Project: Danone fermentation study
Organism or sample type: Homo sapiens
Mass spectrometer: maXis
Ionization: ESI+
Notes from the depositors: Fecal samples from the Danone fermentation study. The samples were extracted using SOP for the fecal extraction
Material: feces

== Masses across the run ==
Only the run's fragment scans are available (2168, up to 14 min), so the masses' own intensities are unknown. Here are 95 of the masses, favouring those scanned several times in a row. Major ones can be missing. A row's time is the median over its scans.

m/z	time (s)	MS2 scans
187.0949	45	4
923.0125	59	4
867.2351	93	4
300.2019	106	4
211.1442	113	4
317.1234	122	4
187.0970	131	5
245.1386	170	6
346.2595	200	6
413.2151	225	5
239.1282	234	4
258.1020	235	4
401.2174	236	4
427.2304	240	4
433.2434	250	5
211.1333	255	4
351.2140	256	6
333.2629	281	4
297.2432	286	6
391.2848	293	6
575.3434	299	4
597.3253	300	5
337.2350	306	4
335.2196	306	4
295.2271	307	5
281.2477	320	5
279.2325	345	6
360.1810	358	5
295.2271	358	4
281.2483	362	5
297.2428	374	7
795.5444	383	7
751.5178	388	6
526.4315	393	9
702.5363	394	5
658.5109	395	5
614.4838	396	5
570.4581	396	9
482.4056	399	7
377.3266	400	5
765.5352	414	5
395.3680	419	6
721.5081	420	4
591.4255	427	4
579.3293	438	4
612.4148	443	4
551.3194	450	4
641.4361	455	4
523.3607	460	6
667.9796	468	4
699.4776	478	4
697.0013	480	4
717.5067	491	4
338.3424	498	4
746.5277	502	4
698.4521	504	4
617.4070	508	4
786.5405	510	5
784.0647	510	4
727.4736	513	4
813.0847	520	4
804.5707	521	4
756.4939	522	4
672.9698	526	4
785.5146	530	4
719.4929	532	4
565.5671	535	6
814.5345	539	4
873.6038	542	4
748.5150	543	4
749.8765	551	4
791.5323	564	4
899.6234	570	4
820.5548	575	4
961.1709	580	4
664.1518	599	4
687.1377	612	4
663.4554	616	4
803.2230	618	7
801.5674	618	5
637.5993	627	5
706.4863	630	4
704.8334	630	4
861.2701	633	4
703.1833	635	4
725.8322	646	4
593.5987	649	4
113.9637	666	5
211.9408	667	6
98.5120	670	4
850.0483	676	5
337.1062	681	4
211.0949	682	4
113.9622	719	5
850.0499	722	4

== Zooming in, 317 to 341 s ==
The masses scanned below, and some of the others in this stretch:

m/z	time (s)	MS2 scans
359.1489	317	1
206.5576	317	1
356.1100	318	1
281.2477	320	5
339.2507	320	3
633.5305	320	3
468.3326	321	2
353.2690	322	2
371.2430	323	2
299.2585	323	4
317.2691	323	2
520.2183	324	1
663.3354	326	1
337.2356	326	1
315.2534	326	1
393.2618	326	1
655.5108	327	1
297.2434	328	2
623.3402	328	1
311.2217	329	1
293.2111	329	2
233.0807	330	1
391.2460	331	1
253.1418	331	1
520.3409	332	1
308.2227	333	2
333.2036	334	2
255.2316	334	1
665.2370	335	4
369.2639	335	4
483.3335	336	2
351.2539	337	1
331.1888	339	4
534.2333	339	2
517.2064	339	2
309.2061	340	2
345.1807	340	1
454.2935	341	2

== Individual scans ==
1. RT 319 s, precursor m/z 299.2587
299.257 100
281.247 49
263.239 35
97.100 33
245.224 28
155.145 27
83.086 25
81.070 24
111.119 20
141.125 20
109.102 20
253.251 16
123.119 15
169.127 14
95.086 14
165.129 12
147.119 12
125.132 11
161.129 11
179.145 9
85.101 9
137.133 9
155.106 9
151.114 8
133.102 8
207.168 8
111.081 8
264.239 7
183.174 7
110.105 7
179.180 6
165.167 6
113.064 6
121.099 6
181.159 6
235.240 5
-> Ion formula C18H35O3+; adduct and structure open. A better scan would help confirm this.

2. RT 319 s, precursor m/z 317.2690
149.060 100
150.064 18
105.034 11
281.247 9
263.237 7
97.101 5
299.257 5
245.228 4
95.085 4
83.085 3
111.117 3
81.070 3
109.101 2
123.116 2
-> Peaks explained: 281.247 C18H33O2+, 263.237 C18H31O+, 97.101 C7H13+. Ion formula C18H37O4+; adduct and structure open.

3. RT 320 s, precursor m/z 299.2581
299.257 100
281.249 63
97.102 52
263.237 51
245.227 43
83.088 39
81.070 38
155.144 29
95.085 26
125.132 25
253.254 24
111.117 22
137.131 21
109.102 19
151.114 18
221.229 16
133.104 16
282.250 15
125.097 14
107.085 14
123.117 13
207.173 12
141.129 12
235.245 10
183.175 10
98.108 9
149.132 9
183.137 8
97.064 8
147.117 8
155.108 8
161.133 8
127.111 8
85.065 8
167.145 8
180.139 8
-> Ion formula C18H35O3+; adduct and structure open. Confidence 1.00.

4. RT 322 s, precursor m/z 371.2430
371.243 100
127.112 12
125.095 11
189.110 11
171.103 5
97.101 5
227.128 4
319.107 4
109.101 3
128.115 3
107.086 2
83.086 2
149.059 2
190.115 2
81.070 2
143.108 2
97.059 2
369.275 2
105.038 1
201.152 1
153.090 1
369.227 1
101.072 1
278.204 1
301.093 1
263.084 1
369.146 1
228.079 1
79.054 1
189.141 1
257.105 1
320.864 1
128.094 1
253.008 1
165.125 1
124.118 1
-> Best ion formula, uncertain: C20H35O6+. A better scan would help confirm this. Confidence 0.78.

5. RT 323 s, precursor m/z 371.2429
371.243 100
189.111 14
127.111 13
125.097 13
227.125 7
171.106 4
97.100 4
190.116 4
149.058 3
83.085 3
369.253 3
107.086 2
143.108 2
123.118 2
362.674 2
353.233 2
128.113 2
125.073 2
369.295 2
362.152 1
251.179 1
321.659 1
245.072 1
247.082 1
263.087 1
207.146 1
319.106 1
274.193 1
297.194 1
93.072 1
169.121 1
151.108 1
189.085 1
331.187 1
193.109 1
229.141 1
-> Best ion formula, uncertain: C20H35O6+. A better scan would help confirm this. Confidence 0.78.

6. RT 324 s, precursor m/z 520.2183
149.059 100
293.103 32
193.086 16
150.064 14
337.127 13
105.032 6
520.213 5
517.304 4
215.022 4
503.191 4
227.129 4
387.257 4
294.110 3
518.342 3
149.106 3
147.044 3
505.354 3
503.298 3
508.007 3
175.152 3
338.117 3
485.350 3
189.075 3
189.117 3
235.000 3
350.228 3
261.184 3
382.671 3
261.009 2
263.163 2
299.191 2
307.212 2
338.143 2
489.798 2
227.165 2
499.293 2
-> Best ion formula, uncertain: C26H34NO10+. A better scan would help confirm this. Confidence 0.79.

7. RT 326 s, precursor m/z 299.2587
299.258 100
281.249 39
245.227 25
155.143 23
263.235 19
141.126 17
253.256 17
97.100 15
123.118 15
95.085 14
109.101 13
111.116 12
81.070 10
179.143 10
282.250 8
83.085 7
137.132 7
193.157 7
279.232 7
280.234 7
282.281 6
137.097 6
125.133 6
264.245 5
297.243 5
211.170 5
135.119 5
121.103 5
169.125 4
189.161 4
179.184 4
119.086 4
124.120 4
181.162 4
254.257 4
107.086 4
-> Ion formula C18H35O3+; adduct and structure open.

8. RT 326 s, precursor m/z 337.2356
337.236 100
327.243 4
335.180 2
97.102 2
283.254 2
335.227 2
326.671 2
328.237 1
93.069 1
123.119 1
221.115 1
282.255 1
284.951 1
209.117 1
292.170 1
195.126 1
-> Best ion formula, uncertain: C18H34NaO4+. A better scan would help confirm this.

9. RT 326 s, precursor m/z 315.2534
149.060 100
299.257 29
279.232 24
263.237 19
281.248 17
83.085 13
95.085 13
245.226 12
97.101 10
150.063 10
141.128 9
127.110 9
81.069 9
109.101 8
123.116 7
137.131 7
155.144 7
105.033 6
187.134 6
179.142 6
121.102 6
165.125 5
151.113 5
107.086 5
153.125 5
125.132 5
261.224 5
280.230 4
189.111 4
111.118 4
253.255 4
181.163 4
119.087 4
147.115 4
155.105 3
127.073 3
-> Ion C18H35O4+, likely [M+H]+ of C18H34O4; structure open.

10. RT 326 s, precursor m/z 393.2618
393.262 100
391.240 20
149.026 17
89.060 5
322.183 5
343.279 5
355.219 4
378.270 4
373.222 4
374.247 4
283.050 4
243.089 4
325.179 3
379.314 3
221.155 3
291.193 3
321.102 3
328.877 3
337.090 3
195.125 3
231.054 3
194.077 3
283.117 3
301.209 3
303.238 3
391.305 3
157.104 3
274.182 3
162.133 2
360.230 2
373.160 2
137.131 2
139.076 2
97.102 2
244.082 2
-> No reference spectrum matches. No formula scored well. Small ions: 139.076 C8H11O2+, 89.060 C4H9O2+. Commonly read as 89.060 (polyethylene glycol unit), though other structures fit.

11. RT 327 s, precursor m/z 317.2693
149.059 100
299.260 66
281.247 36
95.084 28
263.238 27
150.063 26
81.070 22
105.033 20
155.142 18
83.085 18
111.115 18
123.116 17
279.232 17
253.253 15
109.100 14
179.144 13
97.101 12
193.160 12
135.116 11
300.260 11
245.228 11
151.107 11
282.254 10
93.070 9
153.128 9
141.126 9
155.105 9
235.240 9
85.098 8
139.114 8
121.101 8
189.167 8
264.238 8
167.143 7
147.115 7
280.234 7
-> Ion C18H37O4+, likely [M+H]+ of C18H36O4; structure open.

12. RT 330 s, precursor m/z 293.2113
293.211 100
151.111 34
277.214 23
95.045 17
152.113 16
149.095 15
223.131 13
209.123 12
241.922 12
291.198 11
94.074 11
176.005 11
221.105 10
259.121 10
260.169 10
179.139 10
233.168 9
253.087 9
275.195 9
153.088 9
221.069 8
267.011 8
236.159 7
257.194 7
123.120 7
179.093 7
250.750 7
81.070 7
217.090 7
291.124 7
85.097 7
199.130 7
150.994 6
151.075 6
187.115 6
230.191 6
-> Ion formula C18H29O3+; adduct and structure open.

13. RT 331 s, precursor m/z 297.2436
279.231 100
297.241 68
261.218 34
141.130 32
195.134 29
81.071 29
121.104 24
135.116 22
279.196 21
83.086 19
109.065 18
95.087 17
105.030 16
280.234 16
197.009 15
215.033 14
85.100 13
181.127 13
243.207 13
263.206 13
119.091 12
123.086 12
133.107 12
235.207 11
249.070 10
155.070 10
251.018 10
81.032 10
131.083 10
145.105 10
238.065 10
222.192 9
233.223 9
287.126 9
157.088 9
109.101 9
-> Appears at about the same time as scan 9, and the two masses fit one molecule, C18H34O4, as [M+H]+ there and [M+H-H2O]+ here. The ion is then C18H33O3+.

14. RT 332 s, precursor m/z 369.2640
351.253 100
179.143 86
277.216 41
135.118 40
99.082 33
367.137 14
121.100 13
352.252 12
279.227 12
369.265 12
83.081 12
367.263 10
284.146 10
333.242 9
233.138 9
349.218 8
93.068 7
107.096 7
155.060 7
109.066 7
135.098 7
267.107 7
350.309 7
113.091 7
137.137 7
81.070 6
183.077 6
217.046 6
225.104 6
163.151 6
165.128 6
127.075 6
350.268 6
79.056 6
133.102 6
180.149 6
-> Assigned product ions: 351.253 C21H35O4+, 333.242 C21H33O3+, 277.216 C18H29O2+, 233.138 C11H21O5+, 179.143 C12H19O+, 109.066 C7H9O+. Ion C21H37O5+, likely [M+H]+ of C21H36O5; structure open. Confidence 0.80.

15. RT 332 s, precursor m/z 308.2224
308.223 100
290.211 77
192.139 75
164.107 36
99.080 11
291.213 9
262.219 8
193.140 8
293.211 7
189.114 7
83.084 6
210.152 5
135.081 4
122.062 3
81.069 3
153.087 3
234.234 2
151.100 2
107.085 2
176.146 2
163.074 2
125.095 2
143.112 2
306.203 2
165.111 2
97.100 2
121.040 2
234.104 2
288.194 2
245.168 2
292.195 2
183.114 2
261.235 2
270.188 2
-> Fragments: 290.211 C18H28NO2+, 192.139 C12H18NO+, 164.107 C10H14NO+, 99.080 C6H11O+. Ion C18H30NO3+, likely [M+H]+ of C18H29NO3; structure open. Confidence 0.94.
Ranked candidates for C18H29NO3 [M+H]+:
CCCCCc1ccc(C(=O)CCCCCCCC(=O)O)[nH]1 (in silico): 0.15
not listed: 0.85

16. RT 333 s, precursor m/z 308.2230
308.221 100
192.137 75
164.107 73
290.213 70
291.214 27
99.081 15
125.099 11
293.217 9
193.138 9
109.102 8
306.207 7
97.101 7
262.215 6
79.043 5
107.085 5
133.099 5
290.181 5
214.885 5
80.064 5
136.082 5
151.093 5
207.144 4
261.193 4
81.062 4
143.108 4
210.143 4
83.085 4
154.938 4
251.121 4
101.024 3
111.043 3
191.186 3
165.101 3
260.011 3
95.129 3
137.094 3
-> Ion formula C18H30NO3+; adduct and structure open. A better scan would help confirm this.

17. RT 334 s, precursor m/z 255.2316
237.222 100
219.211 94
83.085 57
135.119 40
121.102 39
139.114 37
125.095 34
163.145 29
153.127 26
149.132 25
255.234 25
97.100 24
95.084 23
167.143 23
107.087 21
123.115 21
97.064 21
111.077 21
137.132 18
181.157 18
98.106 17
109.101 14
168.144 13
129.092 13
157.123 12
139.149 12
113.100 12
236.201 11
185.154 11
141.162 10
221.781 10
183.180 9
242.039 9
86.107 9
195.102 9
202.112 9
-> Fragments: 237.222 C16H29O+, 219.211 C16H27+, 121.102 C9H13+, 83.085 C6H11+. Ion formula C16H31O2+; adduct and structure open. Confidence 1.00.

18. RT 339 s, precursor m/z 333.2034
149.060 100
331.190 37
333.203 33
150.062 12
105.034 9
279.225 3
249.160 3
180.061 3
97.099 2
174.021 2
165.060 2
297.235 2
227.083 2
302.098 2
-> Best ion formula, uncertain: C18H30NaO4+. This ion alone may not settle the call. Confidence 0.66.

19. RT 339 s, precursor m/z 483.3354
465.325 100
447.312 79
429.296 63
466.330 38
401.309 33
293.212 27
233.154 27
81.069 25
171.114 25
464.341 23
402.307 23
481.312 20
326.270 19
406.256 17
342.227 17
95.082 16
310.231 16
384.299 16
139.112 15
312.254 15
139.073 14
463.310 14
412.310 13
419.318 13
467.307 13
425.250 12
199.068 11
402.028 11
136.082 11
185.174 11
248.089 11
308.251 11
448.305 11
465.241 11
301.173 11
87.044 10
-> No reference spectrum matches. No formula scored well. Precursor loses H2O to 465.325, CH2O2 + H2O to 419.318. Small ions: 139.112 C9H15O+, 87.044 C4H7O2+.

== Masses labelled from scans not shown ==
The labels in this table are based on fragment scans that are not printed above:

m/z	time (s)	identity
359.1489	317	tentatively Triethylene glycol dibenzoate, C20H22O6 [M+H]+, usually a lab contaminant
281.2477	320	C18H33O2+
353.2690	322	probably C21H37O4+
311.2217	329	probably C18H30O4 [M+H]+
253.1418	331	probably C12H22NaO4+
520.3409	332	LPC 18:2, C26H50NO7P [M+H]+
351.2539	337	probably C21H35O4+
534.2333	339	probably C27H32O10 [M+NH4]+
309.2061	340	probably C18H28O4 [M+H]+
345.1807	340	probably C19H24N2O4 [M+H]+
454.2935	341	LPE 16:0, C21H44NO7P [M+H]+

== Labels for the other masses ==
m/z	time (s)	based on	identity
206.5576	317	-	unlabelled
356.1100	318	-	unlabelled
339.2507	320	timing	probably [M+Na]+ of the molecule that gives 317.2691 (C18H36O4)
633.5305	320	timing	probably [2M+H]+ of the molecule that gives 317.2691 (C18H36O4)
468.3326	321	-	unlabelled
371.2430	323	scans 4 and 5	tentatively C20H35O6+
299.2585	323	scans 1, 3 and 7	probably C18H35O3+
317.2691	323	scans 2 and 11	probably C18H36O4 [M+H]+
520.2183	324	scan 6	tentatively C26H34NO10+
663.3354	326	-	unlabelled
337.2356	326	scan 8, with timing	probably [M+Na]+ of the molecule that gives 315.2534 (C18H34O4)
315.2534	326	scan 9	probably C18H34O4 [M+H]+
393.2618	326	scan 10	unlabelled
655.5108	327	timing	probably [2M+Na]+ of the molecule that gives 317.2691 (C18H36O4)
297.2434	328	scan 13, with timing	probably [M+H-H2O]+ of the molecule that gives 315.2534 (C18H34O4)
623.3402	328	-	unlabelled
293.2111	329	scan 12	probably C18H29O3+
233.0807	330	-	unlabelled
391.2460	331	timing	probably [M+Na]+ of the molecule that gives 369.2639 (C21H36O5)
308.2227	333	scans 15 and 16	probably C18H29NO3 [M+H]+
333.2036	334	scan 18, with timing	probably [M+Na]+ of the molecule that gives 311.2217 (C18H30O4)
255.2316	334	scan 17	C16H31O2+
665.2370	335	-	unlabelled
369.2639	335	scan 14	probably C21H36O5 [M+H]+
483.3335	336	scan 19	unlabelled
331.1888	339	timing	probably [M+Na]+ of the molecule that gives 309.2061 (C18H28O4)
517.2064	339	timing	probably [M+H]+ of the molecule that gives 534.2333 (C27H32O10)

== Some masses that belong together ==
- At 323 s, 4 masses probably come from one molecule, C18H36O4: 317.2691 [M+H]+, 339.2507 [M+Na]+, 633.5305 [2M+H]+ and 655.5108 [2M+Na]+.
- At 326 s, 3 masses probably come from one molecule, C18H34O4: 315.2534 [M+H]+, 337.2356 [M+Na]+ and 297.2434 [M+H-H2O]+.
- At 329 s, 2 masses probably come from one molecule, C18H30O4: 311.2217 [M+H]+ and 333.2036 [M+Na]+.
- At 335 s, 2 masses probably come from one molecule, C21H36O5: 369.2639 [M+H]+ and 391.2460 [M+Na]+.
- At 339 s, 2 masses probably come from one molecule, C27H32O10: 534.2333 [M+NH4]+ and 517.2064 [M+H]+.
- At 340 s, 2 masses probably come from one molecule, C18H28O4: 309.2061 [M+H]+ and 331.1888 [M+Na]+.